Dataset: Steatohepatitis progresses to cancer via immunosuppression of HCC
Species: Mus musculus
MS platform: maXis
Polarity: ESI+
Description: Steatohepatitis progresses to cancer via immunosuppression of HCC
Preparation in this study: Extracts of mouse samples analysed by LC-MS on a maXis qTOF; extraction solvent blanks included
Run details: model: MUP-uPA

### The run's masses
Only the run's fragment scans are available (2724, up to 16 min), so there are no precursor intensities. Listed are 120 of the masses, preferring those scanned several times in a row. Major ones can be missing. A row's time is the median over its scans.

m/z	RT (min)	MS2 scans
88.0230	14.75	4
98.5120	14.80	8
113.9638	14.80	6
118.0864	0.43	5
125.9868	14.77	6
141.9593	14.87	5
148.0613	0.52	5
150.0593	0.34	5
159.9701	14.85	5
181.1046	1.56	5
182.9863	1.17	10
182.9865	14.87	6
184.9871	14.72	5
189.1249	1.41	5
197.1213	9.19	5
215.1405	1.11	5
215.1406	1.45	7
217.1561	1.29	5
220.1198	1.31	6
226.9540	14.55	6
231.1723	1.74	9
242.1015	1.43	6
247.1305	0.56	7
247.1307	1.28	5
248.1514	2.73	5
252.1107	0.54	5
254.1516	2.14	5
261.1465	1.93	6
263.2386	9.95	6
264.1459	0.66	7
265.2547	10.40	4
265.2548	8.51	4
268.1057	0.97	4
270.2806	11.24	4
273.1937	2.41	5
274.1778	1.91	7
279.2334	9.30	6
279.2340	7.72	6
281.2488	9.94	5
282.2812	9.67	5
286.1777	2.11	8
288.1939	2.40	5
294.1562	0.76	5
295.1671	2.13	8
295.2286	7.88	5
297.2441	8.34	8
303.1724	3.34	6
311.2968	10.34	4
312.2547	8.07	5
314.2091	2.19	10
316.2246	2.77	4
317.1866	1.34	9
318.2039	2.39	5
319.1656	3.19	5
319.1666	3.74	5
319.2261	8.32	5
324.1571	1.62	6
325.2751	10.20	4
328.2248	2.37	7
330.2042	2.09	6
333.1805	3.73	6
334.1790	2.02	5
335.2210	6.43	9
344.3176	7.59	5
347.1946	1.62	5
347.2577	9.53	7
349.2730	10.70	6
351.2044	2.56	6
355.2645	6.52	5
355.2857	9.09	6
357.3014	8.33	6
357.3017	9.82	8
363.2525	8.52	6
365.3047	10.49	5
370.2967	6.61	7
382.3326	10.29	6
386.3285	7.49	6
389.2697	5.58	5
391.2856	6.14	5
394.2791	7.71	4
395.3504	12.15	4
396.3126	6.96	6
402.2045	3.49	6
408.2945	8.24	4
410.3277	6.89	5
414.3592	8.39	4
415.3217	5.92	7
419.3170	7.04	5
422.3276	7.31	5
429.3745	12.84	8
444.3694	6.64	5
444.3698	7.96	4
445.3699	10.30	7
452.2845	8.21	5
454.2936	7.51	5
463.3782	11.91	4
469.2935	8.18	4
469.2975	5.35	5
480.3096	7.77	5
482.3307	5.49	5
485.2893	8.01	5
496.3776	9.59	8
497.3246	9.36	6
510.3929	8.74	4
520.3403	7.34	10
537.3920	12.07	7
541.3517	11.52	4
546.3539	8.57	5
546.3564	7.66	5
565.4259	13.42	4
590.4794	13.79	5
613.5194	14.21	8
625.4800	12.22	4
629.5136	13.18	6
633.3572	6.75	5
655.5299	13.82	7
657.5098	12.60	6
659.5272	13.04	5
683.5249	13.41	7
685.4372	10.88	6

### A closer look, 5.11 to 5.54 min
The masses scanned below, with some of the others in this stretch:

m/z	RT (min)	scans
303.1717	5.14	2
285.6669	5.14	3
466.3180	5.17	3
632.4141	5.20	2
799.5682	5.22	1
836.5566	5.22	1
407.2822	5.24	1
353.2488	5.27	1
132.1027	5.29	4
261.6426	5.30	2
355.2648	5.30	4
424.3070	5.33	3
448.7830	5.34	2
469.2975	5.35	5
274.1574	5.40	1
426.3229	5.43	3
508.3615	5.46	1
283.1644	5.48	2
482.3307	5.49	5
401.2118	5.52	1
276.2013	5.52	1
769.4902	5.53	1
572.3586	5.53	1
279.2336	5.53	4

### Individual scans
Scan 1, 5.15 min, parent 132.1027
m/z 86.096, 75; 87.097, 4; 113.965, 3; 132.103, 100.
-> [M+H]+ of C6H13NO2; a weak lead is Leucine, CC(C)CC(N)C(=O)O or something close to it. Class: Carboxylic acids and derivatives.
Peak assignments: m/z 132.103 C6H14NO2+ (precursor) | m/z 86.096 C5H12N+

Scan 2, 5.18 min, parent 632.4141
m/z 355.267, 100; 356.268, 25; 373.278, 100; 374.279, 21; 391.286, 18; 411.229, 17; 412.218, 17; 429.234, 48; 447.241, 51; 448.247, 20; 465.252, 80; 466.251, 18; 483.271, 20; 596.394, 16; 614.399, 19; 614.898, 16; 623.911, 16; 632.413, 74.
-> Ion formula probably C36H58NO8+. A better scan would help confirm this.
Peak assignments: m/z 632.413 C36H58NO8+ (precursor) | m/z 596.394 C36H54NO6+ | m/z 465.252 C25H37O8+ | m/z 447.241 C25H35O7+ | m/z 391.286 C24H39O4+ | m/z 373.278 C24H37O3+ | m/z 355.267 C24H35O2+

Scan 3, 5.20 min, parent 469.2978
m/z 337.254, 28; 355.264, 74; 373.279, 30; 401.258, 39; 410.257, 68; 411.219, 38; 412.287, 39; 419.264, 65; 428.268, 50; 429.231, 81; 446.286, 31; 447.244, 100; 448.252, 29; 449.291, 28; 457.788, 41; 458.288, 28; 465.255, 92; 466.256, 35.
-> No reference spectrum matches. Formula: undetermined. Losses from the precursor: HF to 449.291, C5H8O4 to 337.254.

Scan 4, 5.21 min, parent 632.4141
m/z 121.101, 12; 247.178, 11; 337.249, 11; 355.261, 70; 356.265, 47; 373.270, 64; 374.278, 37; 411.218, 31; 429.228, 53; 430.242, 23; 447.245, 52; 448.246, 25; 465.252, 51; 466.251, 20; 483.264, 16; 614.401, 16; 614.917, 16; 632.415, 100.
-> Ion formula probably C36H58NO8+. A better scan would help confirm this.
Peak assignments: m/z 632.415 C36H58NO8+ (precursor) | m/z 614.401 C36H56NO7+ | m/z 465.252 C25H37O8+ | m/z 430.242 C21H36NO8+ | m/z 429.228 C25H33O6+ | m/z 355.261 C24H35O2+ | m/z 121.101 C9H13+

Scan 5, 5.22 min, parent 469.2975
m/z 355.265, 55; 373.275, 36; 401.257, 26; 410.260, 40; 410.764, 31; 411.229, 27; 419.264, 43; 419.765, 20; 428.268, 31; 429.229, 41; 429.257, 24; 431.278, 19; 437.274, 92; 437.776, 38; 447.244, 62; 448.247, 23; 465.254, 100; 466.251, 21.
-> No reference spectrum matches. Formula: undetermined. Losses from the precursor: CH4O to 437.274.

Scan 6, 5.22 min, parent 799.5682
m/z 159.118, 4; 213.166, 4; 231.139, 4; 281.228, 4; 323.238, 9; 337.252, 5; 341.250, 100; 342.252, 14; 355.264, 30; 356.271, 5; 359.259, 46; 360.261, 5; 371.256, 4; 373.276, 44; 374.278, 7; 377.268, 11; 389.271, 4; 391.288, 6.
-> Ion formula probably C48H79O9+. This ion alone may not settle the call.
Peak assignments: m/z 391.288 C24H39O4+ | m/z 377.268 C23H37O4+ | m/z 373.276 C24H37O3+ | m/z 359.259 C23H35O3+ | m/z 355.264 C24H35O2+ | m/z 341.250 C23H33O2+ | m/z 337.252 C24H33O+ | m/z 323.238 C23H31O+ | m/z 281.228 C21H29+ | m/z 231.139 C15H19O2+

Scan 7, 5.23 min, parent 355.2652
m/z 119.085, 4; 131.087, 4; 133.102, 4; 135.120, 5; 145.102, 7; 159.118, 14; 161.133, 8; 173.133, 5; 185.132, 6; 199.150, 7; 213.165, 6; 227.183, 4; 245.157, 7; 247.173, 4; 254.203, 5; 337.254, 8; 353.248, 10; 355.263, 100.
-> Ion formula C24H35O2+; adduct and structure open.
Peak assignments: m/z 355.263 C24H35O2+ (precursor) | m/z 337.254 C24H33O+ | m/z 245.157 C16H21O2+ | m/z 227.183 C17H23+ | m/z 213.165 C16H21+ | m/z 199.150 C15H19+ | m/z 185.132 C14H17+ | m/z 173.133 C13H17+ | m/z 161.133 C12H17+ | m/z 159.118 C12H15+ | m/z 145.102 C11H13+ | m/z 133.102 C10H13+ | m/z 131.087 C10H11+ | m/z 119.085 C9H11+

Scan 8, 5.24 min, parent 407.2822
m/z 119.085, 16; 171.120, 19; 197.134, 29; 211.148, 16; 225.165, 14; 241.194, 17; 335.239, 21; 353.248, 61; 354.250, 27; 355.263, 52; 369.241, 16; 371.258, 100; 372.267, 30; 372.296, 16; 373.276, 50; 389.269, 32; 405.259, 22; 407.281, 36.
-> Likely formula C24H38O5 ([M+H]+, ion C24H39O5+).
Peak assignments: m/z 407.281 C24H39O5+ (precursor) | m/z 389.269 C24H37O4+ | m/z 371.258 C24H35O3+ | m/z 353.248 C24H33O2+ | m/z 335.239 C24H31O+ | m/z 241.194 C18H25+ | m/z 211.148 C16H19+ | m/z 197.134 C15H17+ | m/z 119.085 C9H11+

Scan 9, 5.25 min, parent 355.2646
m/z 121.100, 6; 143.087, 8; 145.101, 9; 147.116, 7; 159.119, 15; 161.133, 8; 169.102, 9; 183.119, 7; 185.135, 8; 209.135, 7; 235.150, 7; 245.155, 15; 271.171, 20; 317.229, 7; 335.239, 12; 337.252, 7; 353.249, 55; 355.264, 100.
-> Ion formula C24H35O2+; adduct and structure open. Class: Steroids and steroid derivatives.
Peak assignments: m/z 355.264 C24H35O2+ (precursor) | m/z 337.252 C24H33O+ | m/z 271.171 C18H23O2+ | m/z 245.155 C16H21O2+ | m/z 209.135 C16H17+ | m/z 185.135 C14H17+ | m/z 183.119 C14H15+ | m/z 169.102 C13H13+ | m/z 161.133 C12H17+ | m/z 159.119 C12H15+ | m/z 147.116 C11H15+ | m/z 145.101 C11H13+ | m/z 143.087 C11H11+ | m/z 121.100 C9H13+

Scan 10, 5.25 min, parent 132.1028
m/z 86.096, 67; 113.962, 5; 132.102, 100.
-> Likely formula C6H13NO2 ([M+H]+, ion C6H14NO2+).
Ranked candidates for C6H13NO2 [M+H]+: Leucine, CC(C)CC(N)C(=O)O (12%) | Isoleucine, CCC(C)C(N)C(=O)O (4%) | not listed (84%)
Peak assignments: m/z 132.102 C6H14NO2+ (precursor) | m/z 86.096 C5H12N+

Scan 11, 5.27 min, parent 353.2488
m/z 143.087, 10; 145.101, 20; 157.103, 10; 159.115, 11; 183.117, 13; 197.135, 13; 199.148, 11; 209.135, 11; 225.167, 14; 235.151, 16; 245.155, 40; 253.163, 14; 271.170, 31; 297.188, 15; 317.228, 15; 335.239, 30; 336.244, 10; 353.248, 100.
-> Ion formula C24H33O2+; adduct and structure open.
Peak assignments: m/z 353.248 C24H33O2+ (precursor) | m/z 335.239 C24H31O+ | m/z 317.228 C24H29+ | m/z 297.188 C20H25O2+ | m/z 271.170 C18H23O2+ | m/z 245.155 C16H21O2+ | m/z 235.151 C18H19+ | m/z 225.167 C17H21+ | m/z 209.135 C16H17+ | m/z 199.148 C15H19+ | m/z 197.135 C15H17+ | m/z 183.117 C14H15+ | m/z 159.115 C12H15+ | m/z 157.103 C12H13+ | m/z 145.101 C11H13+ | m/z 143.087 C11H11+

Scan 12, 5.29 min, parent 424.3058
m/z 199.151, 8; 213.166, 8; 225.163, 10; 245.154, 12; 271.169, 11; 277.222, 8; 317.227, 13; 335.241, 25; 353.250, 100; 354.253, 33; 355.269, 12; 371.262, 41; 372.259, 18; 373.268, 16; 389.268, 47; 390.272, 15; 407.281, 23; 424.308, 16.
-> Tentatively 7-Ketodeoxycholic acid, CC(CCC(=O)O)C1CCC2C3C(=O)CC4CC(O)CCC4(C)C3CC(O)C12C (C24H38O5, [M+NH4]+). Class: Steroids and steroid derivatives.
Ranked candidates for C24H38O5 [M+NH4]+: 7-Ketodeoxycholic acid, CC(CCC(=O)O)C1CCC2C3C(=O)CC4CC(O)CCC4(C)C3CC(O)C12C (62%) | not listed (38%)
Peak assignments: m/z 424.308 C24H42NO5+ (precursor) | m/z 407.281 C24H39O5+ | m/z 389.268 C24H37O4+ | m/z 371.262 C24H35O3+ | m/z 353.250 C24H33O2+ | m/z 335.241 C24H31O+ | m/z 225.163 C17H21+ | m/z 213.166 C16H21+ | m/z 199.151 C15H19+

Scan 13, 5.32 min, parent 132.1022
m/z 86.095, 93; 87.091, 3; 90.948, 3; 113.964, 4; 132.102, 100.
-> Likely formula C6H13NO2 ([M+H]+, ion C6H14NO2+). Class: Carboxylic acids and derivatives.
Ranked candidates for C6H13NO2 [M+H]+: Isoleucine, CCC(C)C(N)C(=O)O (27%) | Leucine, CC(C)CC(N)C(=O)O (5%) | not listed (68%)
Peak assignments: m/z 132.102 C6H14NO2+ (precursor) | m/z 86.095 C5H12N+

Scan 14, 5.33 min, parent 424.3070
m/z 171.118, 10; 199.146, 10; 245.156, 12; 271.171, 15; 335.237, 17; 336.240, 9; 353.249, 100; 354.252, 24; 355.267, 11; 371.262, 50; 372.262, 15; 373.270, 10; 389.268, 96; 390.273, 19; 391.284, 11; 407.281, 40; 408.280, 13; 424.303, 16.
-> [M+NH4]+ of C24H38O5; probably 3-alpha-7-beta-12-keto, CC(CCC(=O)O)C1CCC2C3C(O)CC4CC(O)CCC4(C)C3CC(=O)C12C or a near isomer.
Ranked candidates for C24H38O5 [M+NH4]+: 3-alpha-7-beta-12-keto, CC(CCC(=O)O)C1CCC2C3C(O)CC4CC(O)CCC4(C)C3CC(=O)C12C (48%) | 3alpha,12beta-Dihydroxy-11-oxo-5beta-cholan-24-oic Acid, CC(CCC(=O)O)C1CCC2C3CCC4CC(O)CCC4(C)C3C(=O)C(O)C12C (3%) | not listed (49%)
Peak assignments: m/z 424.303 C24H42NO5+ (precursor) | m/z 408.280 C23H38NO5+ | m/z 407.281 C24H39O5+ | m/z 389.268 C24H37O4+ | m/z 371.262 C24H35O3+ | m/z 353.249 C24H33O2+ | m/z 335.237 C24H31O+ | m/z 171.118 C13H15+

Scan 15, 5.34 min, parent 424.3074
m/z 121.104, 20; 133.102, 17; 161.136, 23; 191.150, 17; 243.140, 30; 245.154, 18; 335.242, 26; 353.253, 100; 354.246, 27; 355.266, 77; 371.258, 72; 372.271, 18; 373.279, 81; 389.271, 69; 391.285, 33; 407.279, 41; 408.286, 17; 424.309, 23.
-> Ion formula probably C24H42NO5+.
Peak assignments: m/z 424.309 C24H42NO5+ (precursor) | m/z 407.279 C24H39O5+ | m/z 389.271 C24H37O4+ | m/z 372.271 C20H38NO5+ | m/z 371.258 C24H35O3+ | m/z 354.246 C23H32NO2+ | m/z 335.242 C24H31O+ | m/z 133.102 C10H13+

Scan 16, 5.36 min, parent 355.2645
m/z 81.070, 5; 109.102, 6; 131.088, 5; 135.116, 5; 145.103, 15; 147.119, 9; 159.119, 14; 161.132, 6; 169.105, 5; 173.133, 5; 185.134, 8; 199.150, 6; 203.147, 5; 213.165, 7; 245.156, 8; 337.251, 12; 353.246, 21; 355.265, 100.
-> Ion formula C24H35O2+; adduct and structure open. Class: Steroids and steroid derivatives.
Peak assignments: m/z 355.265 C24H35O2+ (precursor) | m/z 337.251 C24H33O+ | m/z 245.156 C16H21O2+ | m/z 213.165 C16H21+ | m/z 199.150 C15H19+ | m/z 185.134 C14H17+ | m/z 173.133 C13H17+ | m/z 161.132 C12H17+ | m/z 159.119 C12H15+ | m/z 147.119 C11H15+ | m/z 145.103 C11H13+ | m/z 135.116 C10H15+ | m/z 109.102 C8H13+ | m/z 81.070 C6H9+

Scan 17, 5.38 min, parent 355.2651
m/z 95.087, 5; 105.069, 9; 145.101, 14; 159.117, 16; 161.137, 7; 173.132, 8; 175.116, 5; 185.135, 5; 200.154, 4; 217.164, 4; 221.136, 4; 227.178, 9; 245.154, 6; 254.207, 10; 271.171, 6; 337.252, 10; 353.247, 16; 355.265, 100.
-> Ion formula probably C24H35O2+. May be an in-source fragment.
Peak assignments: m/z 355.265 C24H35O2+ (precursor) | m/z 337.252 C24H33O+ | m/z 271.171 C18H23O2+ | m/z 245.154 C16H21O2+ | m/z 227.178 C17H23+ | m/z 173.132 C13H17+ | m/z 159.117 C12H15+ | m/z 145.101 C11H13+ | m/z 105.069 C8H9+ | m/z 95.087 C7H11+

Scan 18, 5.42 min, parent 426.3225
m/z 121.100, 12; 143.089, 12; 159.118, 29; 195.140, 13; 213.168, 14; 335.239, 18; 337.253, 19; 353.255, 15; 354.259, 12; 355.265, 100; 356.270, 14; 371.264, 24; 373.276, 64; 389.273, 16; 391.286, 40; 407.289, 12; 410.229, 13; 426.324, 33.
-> Ion formula C24H44NO5+; adduct and structure open. Class: Steroids and steroid derivatives.
Peak assignments: m/z 426.324 C24H44NO5+ (precursor) | m/z 391.286 C24H39O4+ | m/z 373.276 C24H37O3+ | m/z 355.265 C24H35O2+ | m/z 337.253 C24H33O+ | m/z 195.140 C12H19O2+ | m/z 159.118 C12H15+ | m/z 121.100 C9H13+

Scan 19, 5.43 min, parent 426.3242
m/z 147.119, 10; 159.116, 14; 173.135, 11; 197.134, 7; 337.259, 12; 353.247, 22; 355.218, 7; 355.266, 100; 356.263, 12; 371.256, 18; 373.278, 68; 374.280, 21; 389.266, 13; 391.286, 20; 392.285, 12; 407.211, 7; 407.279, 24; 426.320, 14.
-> [M+NH4]+ of C24H40O5; probably cholic acid, CC(CCC(=O)O)C1CCC2C3C(O)CC4CC(O)CCC4(C)C3CC(O)C12C or a near isomer.
Ranked candidates for C24H40O5 [M+NH4]+: cholic acid, CC(CCC(=O)O)C1CCC2C3C(O)CC4CC(O)CCC4(C)C3CC(O)C12C (11%) | avicholic acid, CC(CCC(=O)O)C1C(O)CC2C3C(O)CC4CC(O)CCC4(C)C3CCC21C (10%) | 1,3,12-Trihydroxycholan-24-oic acid, CC(CCC(=O)O)C1CCC2C3CCC4CC(O)CC(O)C4(C)C3CC(O)C12C (10%) | CC(CCC(=O)O)C1CCC2C3C(O)CC4CC(O)CCC4(C)C3C(O)CC12C (8%) | 3a,4b,12a-Trihydroxy-5b-cholanoic acid, CC(CCC(=O)O)C1CCC2C3CCC4C(O)C(O)CCC4(C)C3CC(O)C12C (6%) | not listed (55%)
Peak assignments: m/z 426.320 C24H44NO5+ (precursor) | m/z 392.285 C23H38NO4+ | m/z 391.286 C24H39O4+ | m/z 373.278 C24H37O3+ | m/z 356.263 C23H34NO2+ | m/z 355.266 C24H35O2+ | m/z 197.134 C15H17+ | m/z 173.135 C13H17+ | m/z 159.116 C12H15+ | m/z 147.119 C11H15+

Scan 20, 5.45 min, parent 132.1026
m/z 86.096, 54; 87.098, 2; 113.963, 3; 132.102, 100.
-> [M+H]+ of C6H13NO2; a weak lead is Leucine, CC(C)CC(N)C(=O)O or something close to it. Class: Carboxylic acids and derivatives.
Peak assignments: m/z 132.102 C6H14NO2+ (precursor) | m/z 86.096 C5H12N+

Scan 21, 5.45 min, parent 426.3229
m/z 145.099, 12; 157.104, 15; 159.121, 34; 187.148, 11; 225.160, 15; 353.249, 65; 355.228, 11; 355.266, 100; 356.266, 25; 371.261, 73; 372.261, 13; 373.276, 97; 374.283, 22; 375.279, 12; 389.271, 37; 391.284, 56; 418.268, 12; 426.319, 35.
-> [M+NH4]+ of C24H40O5; a weak lead is cholic acid, CC(CCC(=O)O)C1CCC2C3C(O)CC4CC(O)CCC4(C)C3CC(O)C12C or something close to it.

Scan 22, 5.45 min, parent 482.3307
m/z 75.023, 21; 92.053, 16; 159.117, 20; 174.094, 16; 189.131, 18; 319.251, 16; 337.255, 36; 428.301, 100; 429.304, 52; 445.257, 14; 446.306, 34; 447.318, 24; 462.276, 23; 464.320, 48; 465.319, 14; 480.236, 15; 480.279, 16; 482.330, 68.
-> [M+H]+ of C27H47NO4S; a weak lead is CSCCNC(=O)CCC(C)C1CCC2C3C(O)CC4CC(O)CCC4(C)C3CC(O)C12C or something close to it. A better scan would help confirm this.
Ranked candidates for C27H47NO4S [M+H]+: CSCCNC(=O)CCC(C)C1CCC2C3C(O)CC4CC(O)CCC4(C)C3CC(O)C12C (37%) | CSCCNC(=O)CCC(C)C1CCC2C3C(O)C(O)C4CC(O)CCC4(C)C3CCC12C (11%) | not listed (52%)
Peak assignments: m/z 482.330 C27H48NO4S+ (precursor) | m/z 464.320 C27H46NO3S+ | m/z 446.306 C27H44NO2S+ | m/z 429.304 C24H45O4S+ | m/z 428.301 C27H42NOS+ | m/z 189.131 C10H21OS+ | m/z 174.094 C8H16NOS+ | m/z 159.117 C12H15+ | m/z 92.053 C3H10NS+

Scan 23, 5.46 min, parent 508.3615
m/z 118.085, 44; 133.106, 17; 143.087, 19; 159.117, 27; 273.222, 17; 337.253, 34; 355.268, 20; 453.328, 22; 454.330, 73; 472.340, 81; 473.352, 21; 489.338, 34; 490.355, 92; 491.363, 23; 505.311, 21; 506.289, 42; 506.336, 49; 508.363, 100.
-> Ion formula probably C29H50NO6+.
Peak assignments: m/z 508.363 C29H50NO6+ (precursor) | m/z 490.355 C29H48NO5+ | m/z 472.340 C29H46NO4+ | m/z 454.330 C29H44NO3+ | m/z 273.222 C19H29O+ | m/z 159.117 C12H15+ | m/z 143.087 C11H11+ | m/z 118.085 C5H12NO2+

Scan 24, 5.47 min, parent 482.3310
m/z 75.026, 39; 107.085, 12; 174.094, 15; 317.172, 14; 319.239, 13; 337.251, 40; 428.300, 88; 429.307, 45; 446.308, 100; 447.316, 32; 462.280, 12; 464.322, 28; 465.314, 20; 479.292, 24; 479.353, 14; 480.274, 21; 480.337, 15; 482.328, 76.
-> [M+H]+ of C27H47NO4S; a weak lead is CSCCNC(=O)CCC(C)C1CCC2C3C(O)CC4CC(O)CCC4(C)C3CC(O)C12C or something close to it. A better scan would help confirm this.
Ranked candidates for C27H47NO4S [M+H]+: CSCCNC(=O)CCC(C)C1CCC2C3C(O)CC4CC(O)CCC4(C)C3CC(O)C12C (37%) | CSCCNC(=O)CCC(C)C1CCC2C3C(O)C(O)C4CC(O)CCC4(C)C3CCC12C (11%) | not listed (52%)
Peak assignments: m/z 482.328 C27H48NO4S+ (precursor) | m/z 464.322 C27H46NO3S+ | m/z 446.308 C27H44NO2S+ | m/z 428.300 C27H42NOS+ | m/z 337.251 C24H33O+ | m/z 174.094 C8H16NOS+ | m/z 107.085 C8H11+ | m/z 75.026 C3H7S+

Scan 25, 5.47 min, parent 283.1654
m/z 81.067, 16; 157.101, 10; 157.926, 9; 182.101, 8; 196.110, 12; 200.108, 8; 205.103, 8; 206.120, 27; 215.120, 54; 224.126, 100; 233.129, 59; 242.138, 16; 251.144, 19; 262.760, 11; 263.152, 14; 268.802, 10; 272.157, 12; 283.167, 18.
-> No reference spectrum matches. Formula candidates: C14H23N2O4+ 0.28.

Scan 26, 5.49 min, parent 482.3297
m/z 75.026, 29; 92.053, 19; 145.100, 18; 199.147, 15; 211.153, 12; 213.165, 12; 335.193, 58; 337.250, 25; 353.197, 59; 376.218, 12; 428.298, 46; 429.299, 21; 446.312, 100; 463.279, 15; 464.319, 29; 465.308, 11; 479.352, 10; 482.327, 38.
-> [M+H]+ of C27H47NO4S; a weak lead is CSCCNC(=O)CCC(C)C1CCC2C3C(O)CC4CC(O)CCC4(C)C3CC(O)C12C or something close to it. A better scan would help confirm this.
Ranked candidates for C27H47NO4S [M+H]+: CSCCNC(=O)CCC(C)C1CCC2C3C(O)CC4CC(O)CCC4(C)C3CC(O)C12C (37%) | CSCCNC(=O)CCC(C)C1CCC2C3C(O)C(O)C4CC(O)CCC4(C)C3CCC12C (11%) | not listed (52%)
Peak assignments: m/z 482.327 C27H48NO4S+ (precursor) | m/z 465.308 C27H45O4S+ | m/z 464.319 C27H46NO3S+ | m/z 446.312 C27H44NO2S+ | m/z 428.298 C27H42NOS+ | m/z 337.250 C24H33O+ | m/z 213.165 C16H21+ | m/z 211.153 C13H23S+ | m/z 199.147 C15H19+ | m/z 145.100 C11H13+ | m/z 92.053 C3H10NS+ | m/z 75.026 C3H7S+

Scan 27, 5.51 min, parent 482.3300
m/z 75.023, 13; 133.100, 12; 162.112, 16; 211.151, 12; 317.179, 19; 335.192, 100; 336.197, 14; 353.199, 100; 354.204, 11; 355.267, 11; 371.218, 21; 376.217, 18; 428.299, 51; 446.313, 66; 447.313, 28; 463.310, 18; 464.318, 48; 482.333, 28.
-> Ion formula C27H48NO4S+; adduct and structure open. Class: Steroids and steroid derivatives. A better scan would help confirm this.
Peak assignments: m/z 482.333 C27H48NO4S+ (precursor) | m/z 464.318 C27H46NO3S+ | m/z 446.313 C27H44NO2S+ | m/z 428.299 C27H42NOS+ | m/z 317.179 C16H29O4S+ | m/z 162.112 C7H16NO3+ | m/z 133.100 C10H13+

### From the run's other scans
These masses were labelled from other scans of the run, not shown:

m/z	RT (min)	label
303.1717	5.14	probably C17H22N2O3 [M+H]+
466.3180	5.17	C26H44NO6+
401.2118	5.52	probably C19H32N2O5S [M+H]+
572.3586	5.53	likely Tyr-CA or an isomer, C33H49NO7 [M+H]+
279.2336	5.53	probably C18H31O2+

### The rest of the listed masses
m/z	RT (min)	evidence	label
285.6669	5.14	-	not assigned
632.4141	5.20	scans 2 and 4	tentatively C36H58NO8+
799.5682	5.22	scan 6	tentatively C48H79O9+
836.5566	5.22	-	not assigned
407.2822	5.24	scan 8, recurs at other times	probably C24H38O5 [M+H]+ (perhaps background, or a peak's tail)
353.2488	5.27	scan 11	C24H33O2+
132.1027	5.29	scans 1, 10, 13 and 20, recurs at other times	tentatively Leucine or an isomer, C6H13NO2 [M+H]+ (perhaps background, or a peak's tail)
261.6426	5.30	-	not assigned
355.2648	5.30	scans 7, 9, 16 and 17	C24H35O2+
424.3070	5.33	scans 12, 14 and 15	likely 3-alpha-7-beta-12-keto or an isomer, C24H38O5 [M+NH4]+
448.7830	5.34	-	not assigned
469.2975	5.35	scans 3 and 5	not assigned
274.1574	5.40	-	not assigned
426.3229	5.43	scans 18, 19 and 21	likely cholic acid or an isomer, C24H40O5 [M+NH4]+
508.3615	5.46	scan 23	tentatively C29H50NO6+
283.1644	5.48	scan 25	not assigned
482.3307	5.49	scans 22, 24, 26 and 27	tentatively CSCCNC(=O)CCC(C)C1CCC2C3C(O)CC4CC(O)CCC4(C)C3CC(O)C12C or an isomer, C27H47NO4S [M+H]+
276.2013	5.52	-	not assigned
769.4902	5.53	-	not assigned